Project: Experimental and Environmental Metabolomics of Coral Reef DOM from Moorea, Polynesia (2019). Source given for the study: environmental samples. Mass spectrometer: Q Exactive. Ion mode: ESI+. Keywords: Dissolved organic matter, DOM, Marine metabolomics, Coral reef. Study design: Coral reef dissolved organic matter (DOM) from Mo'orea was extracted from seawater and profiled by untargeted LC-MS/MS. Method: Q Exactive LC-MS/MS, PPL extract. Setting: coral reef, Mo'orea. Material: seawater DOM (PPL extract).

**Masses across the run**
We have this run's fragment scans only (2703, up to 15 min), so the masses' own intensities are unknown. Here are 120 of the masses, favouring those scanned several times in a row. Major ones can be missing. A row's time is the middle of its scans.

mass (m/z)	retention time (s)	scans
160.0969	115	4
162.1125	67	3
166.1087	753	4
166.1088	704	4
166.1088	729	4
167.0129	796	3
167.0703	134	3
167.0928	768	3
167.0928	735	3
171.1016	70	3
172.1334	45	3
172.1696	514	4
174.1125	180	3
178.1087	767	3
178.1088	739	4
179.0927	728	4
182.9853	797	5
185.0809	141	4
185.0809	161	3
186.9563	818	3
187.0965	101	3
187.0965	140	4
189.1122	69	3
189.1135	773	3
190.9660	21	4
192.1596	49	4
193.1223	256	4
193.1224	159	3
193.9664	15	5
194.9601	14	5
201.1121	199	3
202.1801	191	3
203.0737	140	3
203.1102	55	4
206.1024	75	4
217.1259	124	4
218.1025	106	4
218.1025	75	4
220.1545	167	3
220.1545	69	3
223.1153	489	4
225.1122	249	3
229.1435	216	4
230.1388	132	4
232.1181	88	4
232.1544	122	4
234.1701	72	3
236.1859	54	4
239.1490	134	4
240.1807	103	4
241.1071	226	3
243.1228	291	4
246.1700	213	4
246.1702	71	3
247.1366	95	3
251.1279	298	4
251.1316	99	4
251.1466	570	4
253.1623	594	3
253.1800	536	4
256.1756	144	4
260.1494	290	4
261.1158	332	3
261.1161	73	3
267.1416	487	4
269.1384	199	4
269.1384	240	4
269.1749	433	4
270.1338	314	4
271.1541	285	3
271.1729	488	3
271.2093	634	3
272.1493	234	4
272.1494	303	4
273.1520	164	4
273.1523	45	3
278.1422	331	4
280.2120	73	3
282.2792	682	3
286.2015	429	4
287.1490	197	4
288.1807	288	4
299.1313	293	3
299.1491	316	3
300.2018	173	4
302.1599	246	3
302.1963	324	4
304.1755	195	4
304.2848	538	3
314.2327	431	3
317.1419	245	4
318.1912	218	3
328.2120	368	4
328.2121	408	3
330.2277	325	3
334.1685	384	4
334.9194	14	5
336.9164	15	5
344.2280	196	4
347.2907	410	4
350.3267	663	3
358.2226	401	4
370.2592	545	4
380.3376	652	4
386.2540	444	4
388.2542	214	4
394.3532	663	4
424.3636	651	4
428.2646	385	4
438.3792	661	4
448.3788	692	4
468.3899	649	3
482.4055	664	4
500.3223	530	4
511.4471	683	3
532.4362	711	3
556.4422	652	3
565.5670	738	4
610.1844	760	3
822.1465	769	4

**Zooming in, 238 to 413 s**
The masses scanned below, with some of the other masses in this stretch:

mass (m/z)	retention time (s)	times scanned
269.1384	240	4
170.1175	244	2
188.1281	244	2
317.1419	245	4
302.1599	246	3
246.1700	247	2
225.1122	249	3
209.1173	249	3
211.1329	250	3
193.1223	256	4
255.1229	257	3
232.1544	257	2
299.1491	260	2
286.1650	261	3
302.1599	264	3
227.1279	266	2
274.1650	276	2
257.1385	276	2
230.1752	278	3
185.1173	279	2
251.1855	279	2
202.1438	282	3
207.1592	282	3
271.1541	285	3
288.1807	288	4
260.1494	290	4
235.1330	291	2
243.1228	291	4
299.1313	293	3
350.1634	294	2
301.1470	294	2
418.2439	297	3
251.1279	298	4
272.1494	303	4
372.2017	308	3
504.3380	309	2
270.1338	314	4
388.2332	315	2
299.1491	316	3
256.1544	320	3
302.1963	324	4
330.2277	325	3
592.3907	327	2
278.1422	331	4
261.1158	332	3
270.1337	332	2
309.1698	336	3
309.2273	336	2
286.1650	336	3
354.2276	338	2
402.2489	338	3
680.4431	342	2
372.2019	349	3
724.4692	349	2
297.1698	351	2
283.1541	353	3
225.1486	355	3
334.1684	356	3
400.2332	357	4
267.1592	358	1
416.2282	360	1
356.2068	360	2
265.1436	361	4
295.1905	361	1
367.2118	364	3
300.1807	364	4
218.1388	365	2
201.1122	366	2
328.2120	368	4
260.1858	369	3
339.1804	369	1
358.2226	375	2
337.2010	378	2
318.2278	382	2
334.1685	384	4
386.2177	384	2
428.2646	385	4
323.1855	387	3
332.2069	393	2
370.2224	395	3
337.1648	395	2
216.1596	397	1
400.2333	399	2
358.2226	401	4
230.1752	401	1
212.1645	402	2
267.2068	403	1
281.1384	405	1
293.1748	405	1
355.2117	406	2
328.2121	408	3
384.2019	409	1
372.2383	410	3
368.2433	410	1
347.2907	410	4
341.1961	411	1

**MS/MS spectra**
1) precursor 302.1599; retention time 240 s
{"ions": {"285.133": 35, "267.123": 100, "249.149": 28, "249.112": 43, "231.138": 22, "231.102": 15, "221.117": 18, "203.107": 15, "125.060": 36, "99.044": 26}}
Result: C14H24NO6+; most likely C14H20O6 as [M+NH4]+. No structure assigned. Confidence 0.97.
Peak formulas, by exact mass:
- 99.044: C5H7O2+
- 125.060: C7H9O2+
- 203.107: C13H15O2+
- 221.117: C13H17O3+
- 231.102: C14H15O3+
- 249.112: C14H17O4+
- 267.123: C14H19O5+
- 285.133: C14H21O6+

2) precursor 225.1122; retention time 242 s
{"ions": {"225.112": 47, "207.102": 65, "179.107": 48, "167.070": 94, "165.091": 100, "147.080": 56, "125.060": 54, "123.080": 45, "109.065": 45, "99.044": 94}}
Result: Ion formula C12H17O4+; adduct and structure open. Confidence 1.00.
Peak formulas, by exact mass:
- 99.044: C5H7O2+
- 109.065: C7H9O+
- 125.060: C7H9O2+
- 147.080: C10H11O+
- 165.091: C10H13O2+
- 167.070: C9H11O3+
- 179.107: C11H15O2+
- 207.102: C12H15O3+
- 225.112: C12H17O4+ precursor

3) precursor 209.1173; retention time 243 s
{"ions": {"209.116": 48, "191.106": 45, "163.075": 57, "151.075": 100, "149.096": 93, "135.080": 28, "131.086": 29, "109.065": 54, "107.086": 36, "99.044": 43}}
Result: Ion formula C12H17O3+; adduct and structure open. Confidence 1.00.
Peak formulas, by exact mass:
- 99.044: C5H7O2+
- 107.086: C8H11+
- 109.065: C7H9O+
- 131.086: C10H11+
- 151.075: C9H11O2+
- 163.075: C10H11O2+
- 191.106: C12H15O2+
- 209.116: C12H17O3+ precursor

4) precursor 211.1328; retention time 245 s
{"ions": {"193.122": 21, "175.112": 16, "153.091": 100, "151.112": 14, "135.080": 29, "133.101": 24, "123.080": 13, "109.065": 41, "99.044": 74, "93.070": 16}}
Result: Ion formula C12H19O3+; adduct and structure open. Confidence 1.00.
Peak formulas, by exact mass:
- 93.070: C7H9+
- 99.044: C5H7O2+
- 109.065: C7H9O+
- 133.101: C10H13+
- 151.112: C10H15O+
- 153.091: C9H13O2+
- 175.112: C12H15O+
- 193.122: C12H17O2+

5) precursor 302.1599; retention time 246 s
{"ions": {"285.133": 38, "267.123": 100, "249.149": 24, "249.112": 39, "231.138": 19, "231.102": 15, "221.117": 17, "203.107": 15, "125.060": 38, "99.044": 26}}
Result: C14H24NO6+; most likely C14H20O6 as [M+NH4]+. No structure assigned. Confidence 0.96.
Peak formulas, by exact mass:
- 99.044: C5H7O2+
- 125.060: C7H9O2+
- 203.107: C13H15O2+
- 221.117: C13H17O3+
- 231.102: C14H15O3+
- 249.112: C14H17O4+
- 267.123: C14H19O5+
- 285.133: C14H21O6+

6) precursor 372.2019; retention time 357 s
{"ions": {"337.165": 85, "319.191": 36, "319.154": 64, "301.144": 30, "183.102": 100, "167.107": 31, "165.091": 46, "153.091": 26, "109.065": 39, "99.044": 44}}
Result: C18H30NO7+; most likely C18H26O7 as [M+NH4]+. No structure assigned. Confidence 0.97.
Peak formulas, by exact mass:
- 99.044: C5H7O2+
- 109.065: C7H9O+
- 153.091: C9H13O2+
- 165.091: C10H13O2+
- 167.107: C10H15O2+
- 183.102: C10H15O3+
- 301.144: C18H21O4+
- 319.154: C18H23O5+
- 337.165: C18H25O6+

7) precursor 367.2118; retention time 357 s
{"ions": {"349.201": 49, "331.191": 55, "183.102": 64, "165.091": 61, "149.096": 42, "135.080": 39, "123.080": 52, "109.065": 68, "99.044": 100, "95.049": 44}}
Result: Ion formula C20H31O6+; adduct and structure open. Confidence 0.97.
Peak formulas, by exact mass:
- 95.049: C6H7O+
- 99.044: C5H7O2+
- 109.065: C7H9O+
- 165.091: C10H13O2+
- 183.102: C10H15O3+
- 331.191: C20H27O4+
- 349.201: C20H29O5+

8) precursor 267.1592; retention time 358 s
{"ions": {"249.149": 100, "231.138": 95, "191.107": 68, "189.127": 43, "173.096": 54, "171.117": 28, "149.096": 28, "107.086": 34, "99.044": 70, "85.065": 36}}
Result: Ion formula C15H23O4+; adduct and structure open. Confidence 1.00.
Peak formulas, by exact mass:
- 85.065: C5H9O+
- 99.044: C5H7O2+
- 107.086: C8H11+
- 171.117: C13H15+
- 173.096: C12H13O+
- 189.127: C13H17O+
- 191.107: C12H15O2+
- 231.138: C15H19O2+
- 249.149: C15H21O3+

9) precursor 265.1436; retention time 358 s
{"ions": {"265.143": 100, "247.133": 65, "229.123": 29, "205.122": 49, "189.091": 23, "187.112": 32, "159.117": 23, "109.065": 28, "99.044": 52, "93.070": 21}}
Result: Ion formula C15H21O4+; adduct and structure open. Confidence 1.00.
Peak formulas, by exact mass:
- 93.070: C7H9+
- 99.044: C5H7O2+
- 109.065: C7H9O+
- 159.117: C12H15+
- 187.112: C13H15O+
- 189.091: C12H13O2+
- 205.122: C13H17O2+
- 229.123: C15H17O2+
- 247.133: C15H19O3+
- 265.143: C15H21O4+ precursor

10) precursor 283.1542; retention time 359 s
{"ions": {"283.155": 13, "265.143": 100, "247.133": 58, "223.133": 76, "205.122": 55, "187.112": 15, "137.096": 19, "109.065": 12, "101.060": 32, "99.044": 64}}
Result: Ion formula C15H23O5+; adduct and structure open. Confidence 1.00.
Peak formulas, by exact mass:
- 99.044: C5H7O2+
- 101.060: C5H9O2+
- 109.065: C7H9O+
- 137.096: C9H13O+
- 187.112: C13H15O+
- 205.122: C13H17O2+
- 223.133: C13H19O3+
- 247.133: C15H19O3+
- 265.143: C15H21O4+
- 283.155: C15H23O5+ precursor

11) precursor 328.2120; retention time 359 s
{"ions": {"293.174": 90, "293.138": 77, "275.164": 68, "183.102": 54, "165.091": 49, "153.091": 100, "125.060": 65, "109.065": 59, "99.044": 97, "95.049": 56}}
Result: C17H30NO5+; most likely C17H26O5 as [M+NH4]+. No structure assigned. Confidence 0.98.
Peak formulas, by exact mass:
- 95.049: C6H7O+
- 99.044: C5H7O2+
- 109.065: C7H9O+
- 125.060: C7H9O2+
- 153.091: C9H13O2+
- 165.091: C10H13O2+
- 183.102: C10H15O3+
- 275.164: C17H23O3+
- 293.174: C17H25O4+

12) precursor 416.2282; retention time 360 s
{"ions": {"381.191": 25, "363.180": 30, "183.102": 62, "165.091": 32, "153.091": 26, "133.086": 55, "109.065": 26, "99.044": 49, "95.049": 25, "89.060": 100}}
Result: C20H34NO8+; most likely C20H30O8 as [M+NH4]+. No structure assigned. Confidence 0.98.
Peak formulas, by exact mass:
- 89.060: C4H9O2+
- 95.049: C6H7O+
- 99.044: C5H7O2+
- 109.065: C7H9O+
- 133.086: C6H13O3+
- 153.091: C9H13O2+
- 165.091: C10H13O2+
- 183.102: C10H15O3+
- 363.180: C20H27O6+
- 381.191: C20H29O7+

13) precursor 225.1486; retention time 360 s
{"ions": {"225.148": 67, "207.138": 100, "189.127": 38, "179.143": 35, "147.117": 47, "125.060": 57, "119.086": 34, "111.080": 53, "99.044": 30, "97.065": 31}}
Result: C13H21O3+; most likely C13H20O3 as [M+H]+. No structure assigned. Confidence 0.83.
Peak formulas, by exact mass:
- 97.065: C6H9O+
- 99.044: C5H7O2+
- 111.080: C7H11O+
- 119.086: C9H11+
- 125.060: C7H9O2+
- 147.117: C11H15+
- 179.143: C12H19O+
- 189.127: C13H17O+
- 207.138: C13H19O2+
- 225.148: C13H21O3+ precursor

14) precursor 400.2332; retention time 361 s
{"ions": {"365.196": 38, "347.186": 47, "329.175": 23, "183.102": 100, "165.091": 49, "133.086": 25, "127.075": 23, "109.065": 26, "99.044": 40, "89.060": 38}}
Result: C20H34NO7+; most likely C20H30O7 as [M+NH4]+. No structure assigned. Confidence 0.95.
Peak formulas, by exact mass:
- 89.060: C4H9O2+
- 99.044: C5H7O2+
- 109.065: C7H9O+
- 127.075: C7H11O2+
- 133.086: C6H13O3+
- 165.091: C10H13O2+
- 183.102: C10H15O3+
- 329.175: C20H25O4+
- 347.186: C20H27O5+
- 365.196: C20H29O6+

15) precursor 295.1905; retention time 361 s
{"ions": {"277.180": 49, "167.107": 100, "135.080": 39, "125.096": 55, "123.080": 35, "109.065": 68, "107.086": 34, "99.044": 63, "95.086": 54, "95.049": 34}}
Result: C17H27O4+; most likely C17H26O4 as [M+H]+. No structure assigned. Confidence 0.83.
Peak formulas, by exact mass:
- 95.049: C6H7O+
- 95.086: C7H11+
- 99.044: C5H7O2+
- 107.086: C8H11+
- 109.065: C7H9O+
- 125.096: C8H13O+
- 167.107: C10H15O2+
- 277.180: C17H25O3+

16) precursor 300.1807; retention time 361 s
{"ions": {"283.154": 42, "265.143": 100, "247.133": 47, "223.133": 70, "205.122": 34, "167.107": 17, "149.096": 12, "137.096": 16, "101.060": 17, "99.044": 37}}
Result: C15H26NO5+; most likely C15H22O5 as [M+NH4]+. No structure assigned. Confidence 0.99.
Peak formulas, by exact mass:
- 99.044: C5H7O2+
- 101.060: C5H9O2+
- 137.096: C9H13O+
- 167.107: C10H15O2+
- 205.122: C13H17O2+
- 223.133: C13H19O3+
- 247.133: C15H19O3+
- 265.143: C15H21O4+
- 283.154: C15H23O5+
Candidates for C15H22O5 [M+NH4]+, with the chance of each:
- 2,5,8,11,14-Pentadecanepentone, CC(=O)CCC(=O)CCC(=O)CCC(=O)CCC(C)=O, p=13%
- other, p=87%

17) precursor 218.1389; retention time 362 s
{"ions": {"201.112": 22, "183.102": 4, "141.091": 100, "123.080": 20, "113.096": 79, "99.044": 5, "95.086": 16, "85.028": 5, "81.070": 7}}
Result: Ion formula C10H20NO4+; adduct and structure open. Confidence 1.00.
Peak formulas, by exact mass:
- 81.070: C6H9+
- 85.028: C4H5O2+
- 95.086: C7H11+
- 99.044: C5H7O2+
- 113.096: C7H13O+
- 141.091: C8H13O2+
- 201.112: C10H17O4+

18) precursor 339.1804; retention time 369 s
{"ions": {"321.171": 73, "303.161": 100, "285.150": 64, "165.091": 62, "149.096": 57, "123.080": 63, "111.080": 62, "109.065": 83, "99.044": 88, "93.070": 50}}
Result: Ion formula C18H27O6+; adduct and structure open. Confidence 0.99.
Peak formulas, by exact mass:
- 93.070: C7H9+
- 99.044: C5H7O2+
- 109.065: C7H9O+
- 111.080: C7H11O+
- 165.091: C10H13O2+

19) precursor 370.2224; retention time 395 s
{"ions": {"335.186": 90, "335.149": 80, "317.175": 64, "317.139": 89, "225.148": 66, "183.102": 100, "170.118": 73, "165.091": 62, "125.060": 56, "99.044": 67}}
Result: Ion formula C19H32NO6+; adduct and structure open. Confidence 0.99.
Peak formulas, by exact mass:
- 99.044: C5H7O2+
- 125.060: C7H9O2+
- 165.091: C10H13O2+
- 170.118: C9H16NO2+
- 183.102: C10H15O3+
- 225.148: C13H21O3+
- 317.175: C19H25O4+
- 335.186: C19H27O5+

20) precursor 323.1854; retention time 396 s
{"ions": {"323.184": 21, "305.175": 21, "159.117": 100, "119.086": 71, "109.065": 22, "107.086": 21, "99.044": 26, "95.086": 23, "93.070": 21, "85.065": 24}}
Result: Ion formula C18H27O5+; adduct and structure open. Confidence 1.00.
Peak formulas, by exact mass:
- 85.065: C5H9O+
- 93.070: C7H9+
- 95.086: C7H11+
- 99.044: C5H7O2+
- 107.086: C8H11+
- 109.065: C7H9O+
- 119.086: C9H11+
- 159.117: C12H15+
- 305.175: C18H25O4+
- 323.184: C18H27O5+ precursor

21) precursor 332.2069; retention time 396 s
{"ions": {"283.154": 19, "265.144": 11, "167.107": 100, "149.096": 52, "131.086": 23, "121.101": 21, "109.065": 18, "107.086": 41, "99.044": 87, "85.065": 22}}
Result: C16H30NO6+; most likely C16H26O6 as [M+NH4]+. No structure assigned. Confidence 1.00.
Peak formulas, by exact mass:
- 85.065: C5H9O+
- 99.044: C5H7O2+
- 107.086: C8H11+
- 109.065: C7H9O+
- 131.086: C10H11+
- 167.107: C10H15O2+
- 265.144: C15H21O4+
- 283.154: C15H23O5+

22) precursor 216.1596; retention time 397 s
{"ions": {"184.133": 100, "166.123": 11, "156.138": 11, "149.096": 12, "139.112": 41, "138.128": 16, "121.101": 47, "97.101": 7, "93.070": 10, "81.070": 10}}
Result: C11H22NO3+; most likely C11H21NO3 as [M+H]+. No structure assigned. Confidence 1.00. Class: Fatty Acyls.
Peak formulas, by exact mass:
- 81.070: C6H9+
- 93.070: C7H9+
- 97.101: C7H13+
- 138.128: C9H16N+
- 139.112: C9H15O+
- 156.138: C9H18NO+
- 166.123: C10H16NO+
- 184.133: C10H18NO2+

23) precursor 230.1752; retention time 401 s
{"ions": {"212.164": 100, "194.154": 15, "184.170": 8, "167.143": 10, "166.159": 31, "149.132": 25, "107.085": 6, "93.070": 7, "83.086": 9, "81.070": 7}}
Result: C12H24NO3+; most likely C12H23NO3 as [M+H]+. No structure assigned. Confidence 0.98. Class: Fatty Acyls.
Peak formulas, by exact mass:
- 81.070: C6H9+
- 83.086: C6H11+
- 93.070: C7H9+
- 107.085: C8H11+
- 149.132: C11H17+
- 166.159: C11H20N+
- 167.143: C11H19O+
- 184.170: C11H22NO+
- 194.154: C12H20NO+
- 212.164: C12H22NO2+
Candidates for C12H23NO3 [M+H]+, with the chance of each:
- 12-amino-12-oxododecanoic acid, NC(=O)CCCCCCCCCCC(=O)O (in silico), p=21%
- other, p=79%

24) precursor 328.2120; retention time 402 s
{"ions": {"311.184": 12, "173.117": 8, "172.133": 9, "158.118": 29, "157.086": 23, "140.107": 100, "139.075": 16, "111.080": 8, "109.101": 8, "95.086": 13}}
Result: Ion formula C17H30NO5+; adduct and structure open. Confidence 0.93.
Peak formulas, by exact mass:
- 95.086: C7H11+
- 109.101: C8H13+
- 111.080: C7H11O+
- 139.075: C8H11O2+
- 140.107: C8H14NO+
- 157.086: C8H13O3+
- 158.118: C8H16NO2+
- 172.133: C9H18NO2+
- 173.117: C9H17O3+

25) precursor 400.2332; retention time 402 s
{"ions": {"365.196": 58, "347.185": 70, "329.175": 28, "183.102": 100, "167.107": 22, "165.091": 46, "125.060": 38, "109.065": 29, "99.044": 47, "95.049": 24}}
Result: C20H34NO7+; most likely C20H30O7 as [M+NH4]+. No structure assigned. Confidence 0.98.
Peak formulas, by exact mass:
- 95.049: C6H7O+
- 99.044: C5H7O2+
- 109.065: C7H9O+
- 125.060: C7H9O2+
- 165.091: C10H13O2+
- 167.107: C10H15O2+
- 183.102: C10H15O3+
- 329.175: C20H25O4+
- 347.185: C20H27O5+
- 365.196: C20H29O6+

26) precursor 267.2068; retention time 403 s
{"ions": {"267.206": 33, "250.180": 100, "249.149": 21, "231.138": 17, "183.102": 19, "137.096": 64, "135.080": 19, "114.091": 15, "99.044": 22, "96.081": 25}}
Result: Ion formula C15H27N2O2+; adduct and structure open. Confidence 0.97.
Peak formulas, by exact mass:
- 96.081: C6H10N+
- 99.044: C5H7O2+
- 114.091: C6H12NO+
- 137.096: C9H13O+
- 250.180: C15H24NO2+
- 267.206: C15H27N2O2+ precursor

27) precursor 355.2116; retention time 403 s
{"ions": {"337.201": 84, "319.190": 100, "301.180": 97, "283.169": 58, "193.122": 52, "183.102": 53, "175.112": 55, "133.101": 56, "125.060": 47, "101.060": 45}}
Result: Ion formula C19H31O6+; adduct and structure open. Confidence 0.97.
Peak formulas, by exact mass:
- 101.060: C5H9O2+
- 125.060: C7H9O2+
- 133.101: C10H13+
- 175.112: C12H15O+
- 183.102: C10H15O3+
- 193.122: C12H17O2+
- 283.169: C19H23O2+
- 301.180: C19H25O3+
- 319.190: C19H27O4+
- 337.201: C19H29O5+

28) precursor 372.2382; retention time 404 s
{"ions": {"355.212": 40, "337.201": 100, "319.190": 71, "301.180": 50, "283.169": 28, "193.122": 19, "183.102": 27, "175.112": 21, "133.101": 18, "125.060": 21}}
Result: C19H34NO6+; most likely C19H30O6 as [M+NH4]+. No structure assigned. Confidence 0.99.
Peak formulas, by exact mass:
- 125.060: C7H9O2+
- 133.101: C10H13+
- 175.112: C12H15O+
- 183.102: C10H15O3+
- 193.122: C12H17O2+
- 283.169: C19H23O2+
- 301.180: C19H25O3+
- 319.190: C19H27O4+
- 337.201: C19H29O5+
- 355.212: C19H31O6+

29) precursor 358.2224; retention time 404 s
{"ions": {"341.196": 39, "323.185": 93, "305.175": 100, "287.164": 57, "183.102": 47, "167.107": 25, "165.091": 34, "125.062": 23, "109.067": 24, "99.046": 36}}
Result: C18H32NO6+; most likely C18H28O6 as [M+NH4]+. No structure assigned. Confidence 0.99.
Peak formulas, by exact mass:
- 165.091: C10H13O2+
- 167.107: C10H15O2+
- 183.102: C10H15O3+
- 287.164: C18H23O3+
- 305.175: C18H25O4+
- 323.185: C18H27O5+
- 341.196: C18H29O6+

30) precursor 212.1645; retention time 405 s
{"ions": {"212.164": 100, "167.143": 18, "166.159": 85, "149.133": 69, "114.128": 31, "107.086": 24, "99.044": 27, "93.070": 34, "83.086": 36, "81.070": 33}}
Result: Comes out with scan 23, and together they fit one molecule, C12H23NO3, as [M+H]+ there and [M+H-H2O]+ here. The ion is then C12H22NO2+.
Peak formulas, by exact mass:
- 81.070: C6H9+
- 83.086: C6H11+
- 93.070: C7H9+
- 99.044: C5H7O2+
- 107.086: C8H11+
- 114.128: C7H16N+
- 149.133: C11H17+
- 166.159: C11H20N+
- 167.143: C11H19O+
- 212.164: C12H22NO2+ precursor

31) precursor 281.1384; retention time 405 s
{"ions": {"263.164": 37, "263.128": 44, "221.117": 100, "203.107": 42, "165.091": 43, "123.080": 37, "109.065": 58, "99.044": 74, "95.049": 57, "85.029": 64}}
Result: C15H21O5+; most likely C15H20O5 as [M+H]+. No structure assigned. Confidence 0.78.
Peak formulas, by exact mass:
- 85.029: C4H5O2+
- 95.049: C6H7O+
- 99.044: C5H7O2+
- 109.065: C7H9O+
- 165.091: C10H13O2+
- 203.107: C13H15O2+
- 221.117: C13H17O3+
- 263.128: C15H19O4+

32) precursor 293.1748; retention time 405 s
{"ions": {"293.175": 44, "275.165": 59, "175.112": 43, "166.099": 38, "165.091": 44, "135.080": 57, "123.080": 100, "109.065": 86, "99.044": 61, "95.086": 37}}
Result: Ion formula C17H25O4+; adduct and structure open. Confidence 1.00.
Peak formulas, by exact mass:
- 95.086: C7H11+
- 99.044: C5H7O2+
- 109.065: C7H9O+
- 165.091: C10H13O2+
- 166.099: C10H14O2+•
- 175.112: C12H15O+
- 275.165: C17H23O3+
- 293.175: C17H25O4+ precursor

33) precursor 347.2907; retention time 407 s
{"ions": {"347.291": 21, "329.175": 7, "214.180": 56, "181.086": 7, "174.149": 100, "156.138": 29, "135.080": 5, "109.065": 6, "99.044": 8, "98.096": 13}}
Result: Ion formula C18H39N2O4+; adduct and structure open. Confidence 0.92.
Peak formulas, by exact mass:
- 98.096: C6H12N+
- 99.044: C5H7O2+
- 109.065: C7H9O+
- 156.138: C9H18NO+
- 174.149: C9H20NO2+
- 181.086: C10H13O3+
- 214.180: C12H24NO2+
- 347.291: C18H39N2O4+ precursor

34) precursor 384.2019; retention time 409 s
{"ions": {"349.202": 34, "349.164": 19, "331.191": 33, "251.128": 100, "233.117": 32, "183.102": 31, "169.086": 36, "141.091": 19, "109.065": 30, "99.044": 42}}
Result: C19H30NO7+; most likely C19H26O7 as [M+NH4]+. No structure assigned. Confidence 0.99.
Peak formulas, by exact mass:
- 99.044: C5H7O2+
- 109.065: C7H9O+
- 141.091: C8H13O2+
- 169.086: C9H13O3+
- 183.102: C10H15O3+
- 233.117: C14H17O3+
- 251.128: C14H19O4+
- 349.164: C19H25O6+

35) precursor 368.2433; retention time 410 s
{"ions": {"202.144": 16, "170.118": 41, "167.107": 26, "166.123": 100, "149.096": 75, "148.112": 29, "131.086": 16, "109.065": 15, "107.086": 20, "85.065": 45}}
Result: Ion formula C20H34NO5+; adduct and structure open. Confidence 1.00.
Peak formulas, by exact mass:
- 85.065: C5H9O+
- 107.086: C8H11+
- 109.065: C7H9O+
- 131.086: C10H11+
- 148.112: C10H14N+
- 166.123: C10H16NO+
- 167.107: C10H15O2+
- 170.118: C9H16NO2+
- 202.144: C10H20NO3+

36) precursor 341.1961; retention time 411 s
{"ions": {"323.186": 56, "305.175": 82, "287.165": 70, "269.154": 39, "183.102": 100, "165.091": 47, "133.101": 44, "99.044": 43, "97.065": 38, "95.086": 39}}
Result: Ion formula C18H29O6+; adduct and structure open. Confidence 0.99.
Peak formulas, by exact mass:
- 95.086: C7H11+
- 97.065: C6H9O+
- 99.044: C5H7O2+
- 133.101: C10H13+
- 165.091: C10H13O2+
- 183.102: C10H15O3+
- 269.154: C18H21O2+
- 287.165: C18H23O3+
- 305.175: C18H25O4+
- 323.186: C18H27O5+

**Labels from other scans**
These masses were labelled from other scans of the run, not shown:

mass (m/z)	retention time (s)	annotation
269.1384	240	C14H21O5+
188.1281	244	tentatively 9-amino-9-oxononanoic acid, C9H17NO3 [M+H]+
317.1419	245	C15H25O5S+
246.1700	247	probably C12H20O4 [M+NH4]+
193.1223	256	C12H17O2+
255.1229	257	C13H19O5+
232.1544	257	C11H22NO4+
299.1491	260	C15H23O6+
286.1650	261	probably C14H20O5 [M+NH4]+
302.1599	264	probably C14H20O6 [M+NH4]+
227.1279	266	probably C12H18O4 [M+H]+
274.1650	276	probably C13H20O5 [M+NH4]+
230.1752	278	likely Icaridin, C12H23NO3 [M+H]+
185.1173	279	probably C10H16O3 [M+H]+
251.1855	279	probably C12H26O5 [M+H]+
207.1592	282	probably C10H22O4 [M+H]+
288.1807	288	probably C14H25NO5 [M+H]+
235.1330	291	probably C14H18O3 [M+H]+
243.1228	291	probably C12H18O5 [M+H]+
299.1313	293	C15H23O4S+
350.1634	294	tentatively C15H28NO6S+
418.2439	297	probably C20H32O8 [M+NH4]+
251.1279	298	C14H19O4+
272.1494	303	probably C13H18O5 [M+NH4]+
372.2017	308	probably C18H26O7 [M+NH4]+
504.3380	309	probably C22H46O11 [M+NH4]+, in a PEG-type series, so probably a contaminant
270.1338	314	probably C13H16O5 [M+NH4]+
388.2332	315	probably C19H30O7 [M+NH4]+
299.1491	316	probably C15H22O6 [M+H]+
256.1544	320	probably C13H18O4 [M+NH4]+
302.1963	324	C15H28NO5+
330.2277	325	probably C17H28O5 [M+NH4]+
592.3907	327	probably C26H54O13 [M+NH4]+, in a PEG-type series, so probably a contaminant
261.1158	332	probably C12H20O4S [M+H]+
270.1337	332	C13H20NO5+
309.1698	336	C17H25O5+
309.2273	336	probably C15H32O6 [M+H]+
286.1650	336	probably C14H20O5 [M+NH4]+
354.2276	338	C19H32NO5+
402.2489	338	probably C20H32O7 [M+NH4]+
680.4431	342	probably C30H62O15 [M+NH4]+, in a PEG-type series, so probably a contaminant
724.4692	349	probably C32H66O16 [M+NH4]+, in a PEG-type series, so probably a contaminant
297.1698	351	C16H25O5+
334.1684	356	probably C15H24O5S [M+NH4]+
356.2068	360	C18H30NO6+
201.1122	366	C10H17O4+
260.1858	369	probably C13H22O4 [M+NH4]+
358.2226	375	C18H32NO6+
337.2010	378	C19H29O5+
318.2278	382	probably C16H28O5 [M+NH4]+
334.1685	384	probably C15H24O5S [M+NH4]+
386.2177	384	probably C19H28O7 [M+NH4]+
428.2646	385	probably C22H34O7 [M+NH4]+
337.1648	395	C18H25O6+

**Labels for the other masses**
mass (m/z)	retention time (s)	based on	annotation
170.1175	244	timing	probably [M+H-H2O]+ of the molecule that gives 188.1281 (tentatively 9-amino-9-oxononanoic acid)
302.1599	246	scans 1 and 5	probably C14H20O6 [M+NH4]+
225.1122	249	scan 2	C12H17O4+
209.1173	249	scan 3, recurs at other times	C12H17O3+ (perhaps background, or a peak's tail)
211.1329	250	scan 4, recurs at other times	C12H19O3+ (perhaps background, or a peak's tail)
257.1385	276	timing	probably [M+H]+ of the molecule that gives 274.1650 (C13H20O5)
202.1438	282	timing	probably [M+NH4]+ of the molecule that gives 185.1173 (C10H16O3)
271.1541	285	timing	probably [M+H-NH3]+ of the molecule that gives 288.1807 (C14H25NO5)
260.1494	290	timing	probably [M+NH4]+ of the molecule that gives 243.1228 (C12H18O5)
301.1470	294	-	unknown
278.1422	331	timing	probably [M+NH4]+ of the molecule that gives 261.1158 (C12H20O4S)
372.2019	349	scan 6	probably C18H26O7 [M+NH4]+
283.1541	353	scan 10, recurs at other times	C15H23O5+ (perhaps background, or a peak's tail)
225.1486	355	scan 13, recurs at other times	probably C13H20O3 [M+H]+ (perhaps background, or a peak's tail)
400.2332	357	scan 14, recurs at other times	probably C20H30O7 [M+NH4]+ (perhaps background, or a peak's tail)
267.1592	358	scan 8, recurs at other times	C15H23O4+ (perhaps background, or a peak's tail)
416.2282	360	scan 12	probably C20H30O8 [M+NH4]+
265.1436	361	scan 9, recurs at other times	C15H21O4+ (perhaps background, or a peak's tail)
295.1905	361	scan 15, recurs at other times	probably C17H26O4 [M+H]+ (perhaps background, or a peak's tail)
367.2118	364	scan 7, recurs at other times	C20H31O6+ (perhaps background, or a peak's tail)
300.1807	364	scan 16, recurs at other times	probably C15H22O5 [M+NH4]+ (perhaps background, or a peak's tail)
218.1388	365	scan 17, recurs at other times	C10H20NO4+ (perhaps background, or a peak's tail)
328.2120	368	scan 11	probably C17H26O5 [M+NH4]+
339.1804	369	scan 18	C18H27O6+
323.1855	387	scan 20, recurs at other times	C18H27O5+ (perhaps background, or a peak's tail)
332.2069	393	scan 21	probably C16H26O6 [M+NH4]+
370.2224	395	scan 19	C19H32NO6+
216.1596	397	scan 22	probably C11H21NO3 [M+H]+
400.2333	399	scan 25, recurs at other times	probably C20H30O7 [M+NH4]+ (perhaps background, or a peak's tail)
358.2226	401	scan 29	probably C18H28O6 [M+NH4]+
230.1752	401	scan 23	probably C12H23NO3 [M+H]+
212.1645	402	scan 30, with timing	probably [M+H-H2O]+ of the molecule that gives 230.1752 (C12H23NO3)
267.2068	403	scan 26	C15H27N2O2+
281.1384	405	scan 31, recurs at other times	probably C15H20O5 [M+H]+ (perhaps background, or a peak's tail)
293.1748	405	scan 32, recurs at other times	C17H25O4+ (perhaps background, or a peak's tail)
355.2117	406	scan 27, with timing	probably [M+H]+ of the molecule that gives 372.2383 (C19H30O6)
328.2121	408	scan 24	C17H30NO5+
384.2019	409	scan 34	probably C19H26O7 [M+NH4]+
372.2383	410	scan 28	probably C19H30O6 [M+NH4]+
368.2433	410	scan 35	C20H34NO5+
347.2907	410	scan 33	C18H39N2O4+
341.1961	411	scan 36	C18H29O6+

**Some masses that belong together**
- At 244 s, 2 masses probably come from one molecule, tentatively 9-amino-9-oxononanoic acid (C9H17NO3): 188.1281 [M+H]+ and 170.1175 [M+H-H2O]+.
- At 276 s, 2 masses probably come from one molecule, C13H20O5: 274.1650 [M+NH4]+ and 257.1385 [M+H]+.
- At 279 s, 2 masses probably come from one molecule, C10H16O3: 185.1173 [M+H]+ and 202.1438 [M+NH4]+.
- At 288 s, 2 masses probably come from one molecule, C14H25NO5: 288.1807 [M+H]+ and 271.1541 [M+H-NH3]+.
- At 291 s, 2 masses probably come from one molecule, C12H18O5: 243.1228 [M+H]+ and 260.1494 [M+NH4]+.
- At 332 s, 2 masses probably come from one molecule, C12H20O4S: 261.1158 [M+H]+ and 278.1422 [M+NH4]+.
- At 401 s, 2 masses probably come from one molecule, C12H23NO3: 230.1752 [M+H]+ and 212.1645 [M+H-H2O]+.
- At 410 s, 2 masses probably come from one molecule, C19H30O6: 372.2383 [M+NH4]+ and 355.2117 [M+H]+.